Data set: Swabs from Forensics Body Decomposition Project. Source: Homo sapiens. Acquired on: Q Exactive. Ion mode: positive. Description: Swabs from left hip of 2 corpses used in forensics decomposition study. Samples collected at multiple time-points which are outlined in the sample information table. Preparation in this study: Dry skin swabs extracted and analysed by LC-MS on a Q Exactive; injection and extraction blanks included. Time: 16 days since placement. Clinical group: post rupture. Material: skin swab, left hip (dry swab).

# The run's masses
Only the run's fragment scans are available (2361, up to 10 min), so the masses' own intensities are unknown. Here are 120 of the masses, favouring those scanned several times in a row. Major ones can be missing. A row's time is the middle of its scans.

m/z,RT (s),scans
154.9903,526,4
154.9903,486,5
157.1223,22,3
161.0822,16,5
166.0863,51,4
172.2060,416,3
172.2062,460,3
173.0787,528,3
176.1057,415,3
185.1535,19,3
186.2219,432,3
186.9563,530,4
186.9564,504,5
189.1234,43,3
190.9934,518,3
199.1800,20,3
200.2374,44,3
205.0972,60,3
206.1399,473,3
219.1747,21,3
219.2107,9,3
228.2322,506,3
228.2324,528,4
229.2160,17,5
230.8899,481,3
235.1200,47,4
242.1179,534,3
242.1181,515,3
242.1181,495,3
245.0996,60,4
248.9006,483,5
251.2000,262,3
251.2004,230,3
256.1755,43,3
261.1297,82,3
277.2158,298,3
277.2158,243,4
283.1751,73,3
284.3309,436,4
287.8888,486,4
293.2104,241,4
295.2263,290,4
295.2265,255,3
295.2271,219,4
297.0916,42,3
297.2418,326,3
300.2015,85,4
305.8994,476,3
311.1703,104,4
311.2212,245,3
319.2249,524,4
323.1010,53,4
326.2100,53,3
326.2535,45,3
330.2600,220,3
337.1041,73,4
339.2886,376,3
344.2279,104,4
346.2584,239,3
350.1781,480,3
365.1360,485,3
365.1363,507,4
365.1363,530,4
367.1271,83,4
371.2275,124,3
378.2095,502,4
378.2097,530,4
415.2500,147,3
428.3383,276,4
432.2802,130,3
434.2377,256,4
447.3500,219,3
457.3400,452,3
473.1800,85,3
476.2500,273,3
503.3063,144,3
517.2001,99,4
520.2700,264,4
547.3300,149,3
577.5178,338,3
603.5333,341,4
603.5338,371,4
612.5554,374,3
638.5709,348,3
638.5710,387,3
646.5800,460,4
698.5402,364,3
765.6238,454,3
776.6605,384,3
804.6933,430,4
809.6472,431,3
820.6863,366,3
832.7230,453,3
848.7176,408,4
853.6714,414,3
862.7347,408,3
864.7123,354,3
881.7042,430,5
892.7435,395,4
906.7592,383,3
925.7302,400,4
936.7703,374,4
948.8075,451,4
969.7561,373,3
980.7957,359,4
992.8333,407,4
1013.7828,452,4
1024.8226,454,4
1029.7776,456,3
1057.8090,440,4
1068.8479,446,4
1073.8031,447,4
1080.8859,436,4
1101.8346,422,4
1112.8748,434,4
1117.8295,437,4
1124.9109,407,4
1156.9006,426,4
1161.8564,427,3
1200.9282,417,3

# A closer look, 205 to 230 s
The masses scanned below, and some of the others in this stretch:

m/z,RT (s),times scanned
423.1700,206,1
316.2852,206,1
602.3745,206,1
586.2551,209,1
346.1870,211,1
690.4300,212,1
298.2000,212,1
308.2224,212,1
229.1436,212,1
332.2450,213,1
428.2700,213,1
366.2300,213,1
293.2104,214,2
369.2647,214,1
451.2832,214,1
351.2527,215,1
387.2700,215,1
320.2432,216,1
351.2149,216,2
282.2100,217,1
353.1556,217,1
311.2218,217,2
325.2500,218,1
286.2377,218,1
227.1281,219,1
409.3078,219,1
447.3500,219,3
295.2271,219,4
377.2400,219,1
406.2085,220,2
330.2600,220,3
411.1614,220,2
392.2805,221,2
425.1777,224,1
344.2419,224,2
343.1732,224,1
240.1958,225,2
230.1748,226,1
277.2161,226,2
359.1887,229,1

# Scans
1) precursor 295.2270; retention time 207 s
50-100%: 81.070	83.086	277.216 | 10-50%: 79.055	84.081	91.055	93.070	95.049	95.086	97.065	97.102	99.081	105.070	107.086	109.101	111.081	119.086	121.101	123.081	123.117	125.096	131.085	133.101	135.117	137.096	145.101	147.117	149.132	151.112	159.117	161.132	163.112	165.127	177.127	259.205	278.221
Small ions: 161.132 C12H17+, 149.132 C11H17+, 147.117 C11H15+, 135.117 C10H15+, 123.117 C9H15+, 121.101 C9H13+, 119.086 C9H11+, 109.101 C8H13+, 107.086 C8H11+, 105.070 C8H9+, 99.081 C6H11O+, 97.102 C7H13+, 97.065 C6H9O+, 95.086 C7H11+, 95.049 C6H7O+, 93.070 C7H9+, 91.055 C7H7+, 84.081 C5H10N+, 83.086 C6H11+, 81.070 C6H9+, 79.055 C6H7+. No formula scored well. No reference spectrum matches.

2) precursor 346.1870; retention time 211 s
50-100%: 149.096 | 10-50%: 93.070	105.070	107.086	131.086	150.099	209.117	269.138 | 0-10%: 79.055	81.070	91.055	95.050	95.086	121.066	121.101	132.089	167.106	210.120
C16H28NO7+; most likely C16H24O7 as [M+NH4]+. No structure assigned. (p = 0.98). Likely class: Carboxylic acids and derivatives.
Assigned peaks: 79.055 C6H7+ | 81.070 C6H9+ | 91.055 C7H7+ | 93.070 C7H9+ | 95.050 C6H7O+ | 95.086 C7H11+ | 105.070 C8H9+ | 107.086 C8H11+ | 121.101 C9H13+ | 131.086 C10H11+ | 149.096 C10H13O+ loss of C6H15NO6 | 167.106 C10H15O2+ loss of C6H13NO5 | 209.117 C12H17O3+ loss of C4H11NO4 | 269.138 C14H21O5+ loss of C2H7NO2

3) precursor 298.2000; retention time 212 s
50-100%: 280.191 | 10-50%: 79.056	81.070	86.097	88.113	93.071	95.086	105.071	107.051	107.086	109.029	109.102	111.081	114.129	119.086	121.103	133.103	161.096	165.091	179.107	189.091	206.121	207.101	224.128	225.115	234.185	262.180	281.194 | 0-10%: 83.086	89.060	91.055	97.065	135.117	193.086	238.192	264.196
Ion formula C16H28NO4+; adduct and structure open. (p = 0.95).
Assigned peaks: 81.070 C6H9+ | 83.086 C6H11+ | 86.097 C5H12N+ | 91.055 C7H7+ | 95.086 C7H11+ | 97.065 C6H9O+ | 107.086 C8H11+ loss of C8H17NO4 | 109.029 C6H5O2+ loss of C10H23NO2 | 109.102 C8H13+ loss of C8H15NO4 | 111.081 C7H11O+ loss of C9H17NO3 | 119.086 C9H11+ loss of C7H17NO4 | 135.117 C10H15+ loss of C6H13NO4 | 161.096 C11H13O+ | 165.091 C10H13O2+ loss of C6H15NO2 | 179.107 C11H15O2+ loss of C5H13NO2 | 224.128 C12H18NO3+ loss of C4H10O | 234.185 C15H24NO+ loss of CH2O2 + H2O | 262.180 C16H24NO2+ loss of 2 H2O | 280.191 C16H26NO3+ loss of H2O

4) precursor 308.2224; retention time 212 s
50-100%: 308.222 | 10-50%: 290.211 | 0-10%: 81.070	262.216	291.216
Ion formula C18H30NO3+; adduct and structure open. (p = 1.00).
Assigned peaks: 81.070 C6H9+ | 262.216 C17H28NO+ loss of CH2O2 | 290.211 C18H28NO2+ loss of H2O | 308.222 C18H30NO3+ precursor

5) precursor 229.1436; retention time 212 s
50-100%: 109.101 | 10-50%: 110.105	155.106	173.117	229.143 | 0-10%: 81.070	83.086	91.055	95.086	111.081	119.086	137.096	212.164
C12H21O4+; most likely C12H20O4 as [M+H]+. No structure assigned. (p = 0.91).
Assigned peaks: 81.070 C6H9+ loss of C6H12O4 | 83.086 C6H11+ loss of C6H10O4 | 91.055 C7H7+ | 95.086 C7H11+ loss of C5H10O4 | 109.101 C8H13+ loss of C4H8O4 | 111.081 C7H11O+ loss of C5H10O3 | 119.086 C9H11+ | 137.096 C9H13O+ loss of C3H8O3 | 155.106 C9H15O2+ loss of C3H6O2 | 173.117 C9H17O3+ loss of C3H4O | 229.143 C12H21O4+ precursor

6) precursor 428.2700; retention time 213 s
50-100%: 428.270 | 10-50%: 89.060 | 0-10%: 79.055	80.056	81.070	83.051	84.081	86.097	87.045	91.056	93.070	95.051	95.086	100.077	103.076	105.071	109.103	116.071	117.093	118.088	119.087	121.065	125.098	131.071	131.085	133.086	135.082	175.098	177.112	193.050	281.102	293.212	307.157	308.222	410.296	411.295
Small ions: 131.085 C10H11+, 116.071 C5H10NO2+, 103.076 C5H11O2+, 95.086 C7H11+, 93.070 C7H9+, 89.060 C4H9O2+, 87.045 C4H7O2+, 86.097 C5H12N+, 84.081 C5H10N+, 81.070 C6H9+, 79.055 C6H7+. No formula scored well. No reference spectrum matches.

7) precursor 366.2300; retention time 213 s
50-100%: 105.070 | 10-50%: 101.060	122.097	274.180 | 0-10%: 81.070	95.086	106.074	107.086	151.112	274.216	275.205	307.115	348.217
Small ions: 122.097 C8H12N+, 107.086 C8H11+, 105.070 C8H9+, 101.060 C5H9O2+. Ranked ion formulas (unconfirmed): C17H36NO5S+ 0.30; C19H33N3O2P+ 0.08. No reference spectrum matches.

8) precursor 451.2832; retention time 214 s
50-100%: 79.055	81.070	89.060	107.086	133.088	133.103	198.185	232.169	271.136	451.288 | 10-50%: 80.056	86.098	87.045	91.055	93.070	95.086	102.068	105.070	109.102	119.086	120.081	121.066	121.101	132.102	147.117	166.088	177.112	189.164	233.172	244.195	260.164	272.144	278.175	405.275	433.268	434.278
Small ions: 147.117 C11H15+, 121.101 C9H13+, 120.081 C8H10N+, 119.086 C9H11+, 109.102 C8H13+, 107.086 C8H11+, 105.070 C8H9+, 95.086 C7H11+, 93.070 C7H9+, 91.055 C7H7+, 89.060 C4H9O2+, 81.070 C6H9+, 79.055 C6H7+. No formula scored well. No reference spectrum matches.

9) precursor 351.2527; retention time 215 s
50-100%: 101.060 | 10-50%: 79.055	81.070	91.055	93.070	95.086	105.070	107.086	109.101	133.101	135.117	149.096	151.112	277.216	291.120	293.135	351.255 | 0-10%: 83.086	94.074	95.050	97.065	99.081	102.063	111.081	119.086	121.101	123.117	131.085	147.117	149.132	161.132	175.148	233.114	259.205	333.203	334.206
Tentative composition C21H35O4+. (p = 0.56).
Assigned peaks: 79.055 C6H7+ | 81.070 C6H9+ | 83.086 C6H11+ | 91.055 C7H7+ | 93.070 C7H9+ | 95.050 C6H7O+ | 95.086 C7H11+ | 97.065 C6H9O+ | 99.081 C6H11O+ | 101.060 C5H9O2+ | 105.070 C8H9+ | 107.086 C8H11+ | 109.101 C8H13+ | 111.081 C7H11O+ | 119.086 C9H11+ | 121.101 C9H13+ | 123.117 C9H15+ | 131.085 C10H11+ | 135.117 C10H15+ | 147.117 C11H15+ | 149.096 C10H13O+ | 149.132 C11H17+ | 151.112 C10H15O+ | 161.132 C12H17+ loss of C9H18O4 | 175.148 C13H19+ loss of C8H16O4 | 259.205 C18H27O+ loss of C3H8O3 | 277.216 C18H29O2+ loss of C3H6O2 | 351.255 C21H35O4+ precursor

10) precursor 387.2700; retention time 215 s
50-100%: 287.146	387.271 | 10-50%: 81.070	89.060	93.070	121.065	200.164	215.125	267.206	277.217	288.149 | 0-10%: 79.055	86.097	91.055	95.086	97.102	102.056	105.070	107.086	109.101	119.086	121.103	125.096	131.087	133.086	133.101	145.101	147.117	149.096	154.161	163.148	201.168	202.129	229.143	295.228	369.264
Small ions: 163.148 C12H19+, 147.117 C11H15+, 145.101 C11H13+, 119.086 C9H11+, 109.101 C8H13+, 107.086 C8H11+, 105.070 C8H9+, 95.086 C7H11+, 93.070 C7H9+, 91.055 C7H7+, 89.060 C4H9O2+, 86.097 C5H12N+, 81.070 C6H9+, 79.055 C6H7+. No formula scored well. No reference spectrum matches.

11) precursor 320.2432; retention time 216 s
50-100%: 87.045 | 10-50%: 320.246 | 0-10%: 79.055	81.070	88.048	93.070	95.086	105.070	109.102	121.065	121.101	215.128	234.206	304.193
Ranked ion formulas (unconfirmed): C16H34NO5+ 0.52. If C16H34NO5+: assigned ions: 234.206 C12H28NO3+, 121.101 C9H13+, 121.065 C8H9O+, 109.102 C8H13+, 105.070 C8H9+, 95.086 C7H11+, 93.070 C7H9+, 87.045 C4H7O2+, 81.070 C6H9+, 79.055 C6H7+. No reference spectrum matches.

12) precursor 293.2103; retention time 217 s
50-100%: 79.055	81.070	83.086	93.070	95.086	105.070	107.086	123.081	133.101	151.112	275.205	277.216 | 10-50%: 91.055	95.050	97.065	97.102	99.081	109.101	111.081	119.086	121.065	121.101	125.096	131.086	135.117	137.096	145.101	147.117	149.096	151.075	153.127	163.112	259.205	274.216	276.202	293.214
Ion formula C18H29O3+; adduct and structure open. (p = 1.00). Likely class: Fatty Acyls.
Assigned peaks: 79.055 C6H7+ | 81.070 C6H9+ | 83.086 C6H11+ | 91.055 C7H7+ | 93.070 C7H9+ | 95.050 C6H7O+ loss of C12H22O2 | 95.086 C7H11+ loss of C11H18O3 | 97.065 C6H9O+ loss of C12H20O2 | 97.102 C7H13+ loss of C11H16O3 | 99.081 C6H11O+ loss of C12H18O2 | 105.070 C8H9+ loss of C10H20O3 | 107.086 C8H11+ loss of C10H18O3 | 109.101 C8H13+ loss of C10H16O3 | 111.081 C7H11O+ loss of C11H18O2 | 119.086 C9H11+ loss of C9H18O3 | 121.065 C8H9O+ loss of C10H20O2 | 121.101 C9H13+ loss of C9H16O3 | 123.081 C8H11O+ loss of C10H18O2 | 125.096 C8H13O+ loss of C10H16O2 | 131.086 C10H11+ loss of C8H18O3 | 135.117 C10H15+ loss of C8H14O3 | 137.096 C9H13O+ loss of C9H16O2 | 145.101 C11H13+ loss of C7H16O3 | 147.117 C11H15+ loss of C7H14O3 | 149.096 C10H13O+ loss of C8H16O2 | 151.075 C9H11O2+ loss of C9H18O | 151.112 C10H15O+ loss of C8H14O2 | 153.127 C10H17O+ loss of C8H12O2 | 163.112 C11H15O+ loss of C7H14O2 | 293.214 C18H29O3+ precursor

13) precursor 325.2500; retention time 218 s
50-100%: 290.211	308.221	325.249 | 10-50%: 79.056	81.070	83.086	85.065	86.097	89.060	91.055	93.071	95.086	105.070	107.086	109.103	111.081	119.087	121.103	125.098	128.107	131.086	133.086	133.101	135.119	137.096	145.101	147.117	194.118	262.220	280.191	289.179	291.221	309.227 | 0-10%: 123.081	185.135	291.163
Tentative composition C18H33N2O3+. This scan alone may not settle the call. (p = 0.88).
Assigned peaks: 81.070 C6H9+ | 83.086 C6H11+ | 85.065 C5H9O+ | 86.097 C5H12N+ | 91.055 C7H7+ | 95.086 C7H11+ | 105.070 C8H9+ | 107.086 C8H11+ | 111.081 C7H11O+ | 123.081 C8H11O+ | 128.107 C7H14NO+ loss of C11H19NO2 | 131.086 C10H11+ | 137.096 C9H13O+ loss of C9H20N2O2 | 145.101 C11H13+ | 147.117 C11H15+ loss of C7H18N2O3 | 194.118 C11H16NO2+ loss of C7H17NO | 280.191 C16H26NO3+ loss of C2H7N | 290.211 C18H28NO2+ loss of H2O + NH3 | 291.221 C18H29NO2+• | 308.221 C18H30NO3+ loss of NH3 | 325.249 C18H33N2O3+ precursor

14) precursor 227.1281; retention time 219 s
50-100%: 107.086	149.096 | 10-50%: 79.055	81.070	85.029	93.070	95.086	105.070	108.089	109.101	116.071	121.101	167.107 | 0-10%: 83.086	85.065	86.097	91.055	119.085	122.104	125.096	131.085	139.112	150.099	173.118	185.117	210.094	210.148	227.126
C12H19O4+; most likely C12H18O4 as [M+H]+. No structure assigned. (p = 0.95).
Assigned peaks: 79.055 C6H7+ loss of C6H12O4 | 81.070 C6H9+ loss of C6H10O4 | 83.086 C6H11+ loss of C6H8O4 | 85.029 C4H5O2+ loss of C8H14O2 | 85.065 C5H9O+ loss of C7H10O3 | 91.055 C7H7+ loss of C5H12O4 | 93.070 C7H9+ loss of C5H10O4 | 95.086 C7H11+ loss of C5H8O4 | 105.070 C8H9+ loss of C4H10O4 | 107.086 C8H11+ loss of C4H8O4 | 109.101 C8H13+ loss of C4H6O4 | 119.085 C9H11+ loss of C3H8O4 | 121.101 C9H13+ loss of C3H6O4 | 125.096 C8H13O+ loss of C4H6O3 | 131.085 C10H11+ | 139.112 C9H15O+ loss of C3H4O3 | 149.096 C10H13O+ loss of C2H6O3 | 167.107 C10H15O2+ loss of C2H4O2 | 173.118 C9H17O3+ loss of C3H2O | 185.117 C10H17O3+ loss of C2H2O | 227.126 C12H19O4+ precursor

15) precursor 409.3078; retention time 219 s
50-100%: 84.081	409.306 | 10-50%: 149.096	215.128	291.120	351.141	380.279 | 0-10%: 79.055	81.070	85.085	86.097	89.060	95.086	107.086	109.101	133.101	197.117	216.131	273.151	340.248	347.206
Small ions: 107.086 C8H11+, 84.081 C5H10N+. No formula scored well. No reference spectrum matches.

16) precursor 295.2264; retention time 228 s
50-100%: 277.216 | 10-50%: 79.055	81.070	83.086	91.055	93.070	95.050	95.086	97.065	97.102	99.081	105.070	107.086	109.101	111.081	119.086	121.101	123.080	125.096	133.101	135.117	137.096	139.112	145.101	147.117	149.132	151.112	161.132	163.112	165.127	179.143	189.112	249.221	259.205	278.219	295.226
Ion formula C18H31O3+; adduct and structure open. (p = 1.00).
Assigned peaks: 79.055 C6H7+ | 81.070 C6H9+ | 83.086 C6H11+ | 91.055 C7H7+ | 93.070 C7H9+ | 95.050 C6H7O+ | 95.086 C7H11+ | 97.065 C6H9O+ loss of C12H22O2 | 97.102 C7H13+ loss of C11H18O3 | 99.081 C6H11O+ loss of C12H20O2 | 105.070 C8H9+ loss of C10H22O3 | 107.086 C8H11+ loss of C10H20O3 | 109.101 C8H13+ loss of C10H18O3 | 111.081 C7H11O+ loss of C11H20O2 | 119.086 C9H11+ loss of C9H20O3 | 121.101 C9H13+ loss of C9H18O3 | 123.080 C8H11O+ loss of C10H20O2 | 125.096 C8H13O+ loss of C10H18O2 | 135.117 C10H15+ loss of C8H16O3 | 137.096 C9H13O+ loss of C9H18O2 | 139.112 C9H15O+ loss of C9H16O2 | 145.101 C11H13+ | 147.117 C11H15+ loss of C7H16O3 | 149.132 C11H17+ loss of C7H14O3 | 151.112 C10H15O+ loss of C8H16O2 | 161.132 C12H17+ loss of C6H14O3 | 163.112 C11H15O+ loss of C7H16O2 | 165.127 C11H17O+ loss of C7H14O2 | 179.143 C12H19O+ loss of C6H12O2 | 249.221 C17H29O+ loss of CH2O2 | 259.205 C18H27O+ loss of 2 H2O | 277.216 C18H29O2+ loss of H2O | 295.226 C18H31O3+ precursor

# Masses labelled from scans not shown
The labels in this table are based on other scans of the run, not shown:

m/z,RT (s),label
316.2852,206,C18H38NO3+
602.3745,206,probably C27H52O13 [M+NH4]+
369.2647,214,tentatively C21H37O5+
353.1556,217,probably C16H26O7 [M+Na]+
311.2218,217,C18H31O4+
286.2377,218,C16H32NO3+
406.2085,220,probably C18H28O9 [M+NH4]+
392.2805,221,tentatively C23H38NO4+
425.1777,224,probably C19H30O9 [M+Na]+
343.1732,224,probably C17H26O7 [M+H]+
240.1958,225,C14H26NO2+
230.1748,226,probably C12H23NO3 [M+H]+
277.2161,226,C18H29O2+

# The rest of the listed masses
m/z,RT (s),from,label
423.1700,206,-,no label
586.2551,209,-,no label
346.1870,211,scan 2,probably C16H24O7 [M+NH4]+
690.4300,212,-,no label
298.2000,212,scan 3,C16H28NO4+
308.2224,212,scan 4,C18H30NO3+
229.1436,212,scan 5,probably C12H20O4 [M+H]+
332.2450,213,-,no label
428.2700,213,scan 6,no label
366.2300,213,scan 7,no label
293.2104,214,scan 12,C18H29O3+
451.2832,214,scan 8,no label
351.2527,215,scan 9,tentatively C21H35O4+
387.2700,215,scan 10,no label
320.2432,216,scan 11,no label
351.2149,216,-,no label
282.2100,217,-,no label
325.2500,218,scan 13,tentatively C18H33N2O3+
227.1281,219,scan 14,probably C12H18O4 [M+H]+
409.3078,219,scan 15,no label
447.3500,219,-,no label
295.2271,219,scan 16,C18H31O3+
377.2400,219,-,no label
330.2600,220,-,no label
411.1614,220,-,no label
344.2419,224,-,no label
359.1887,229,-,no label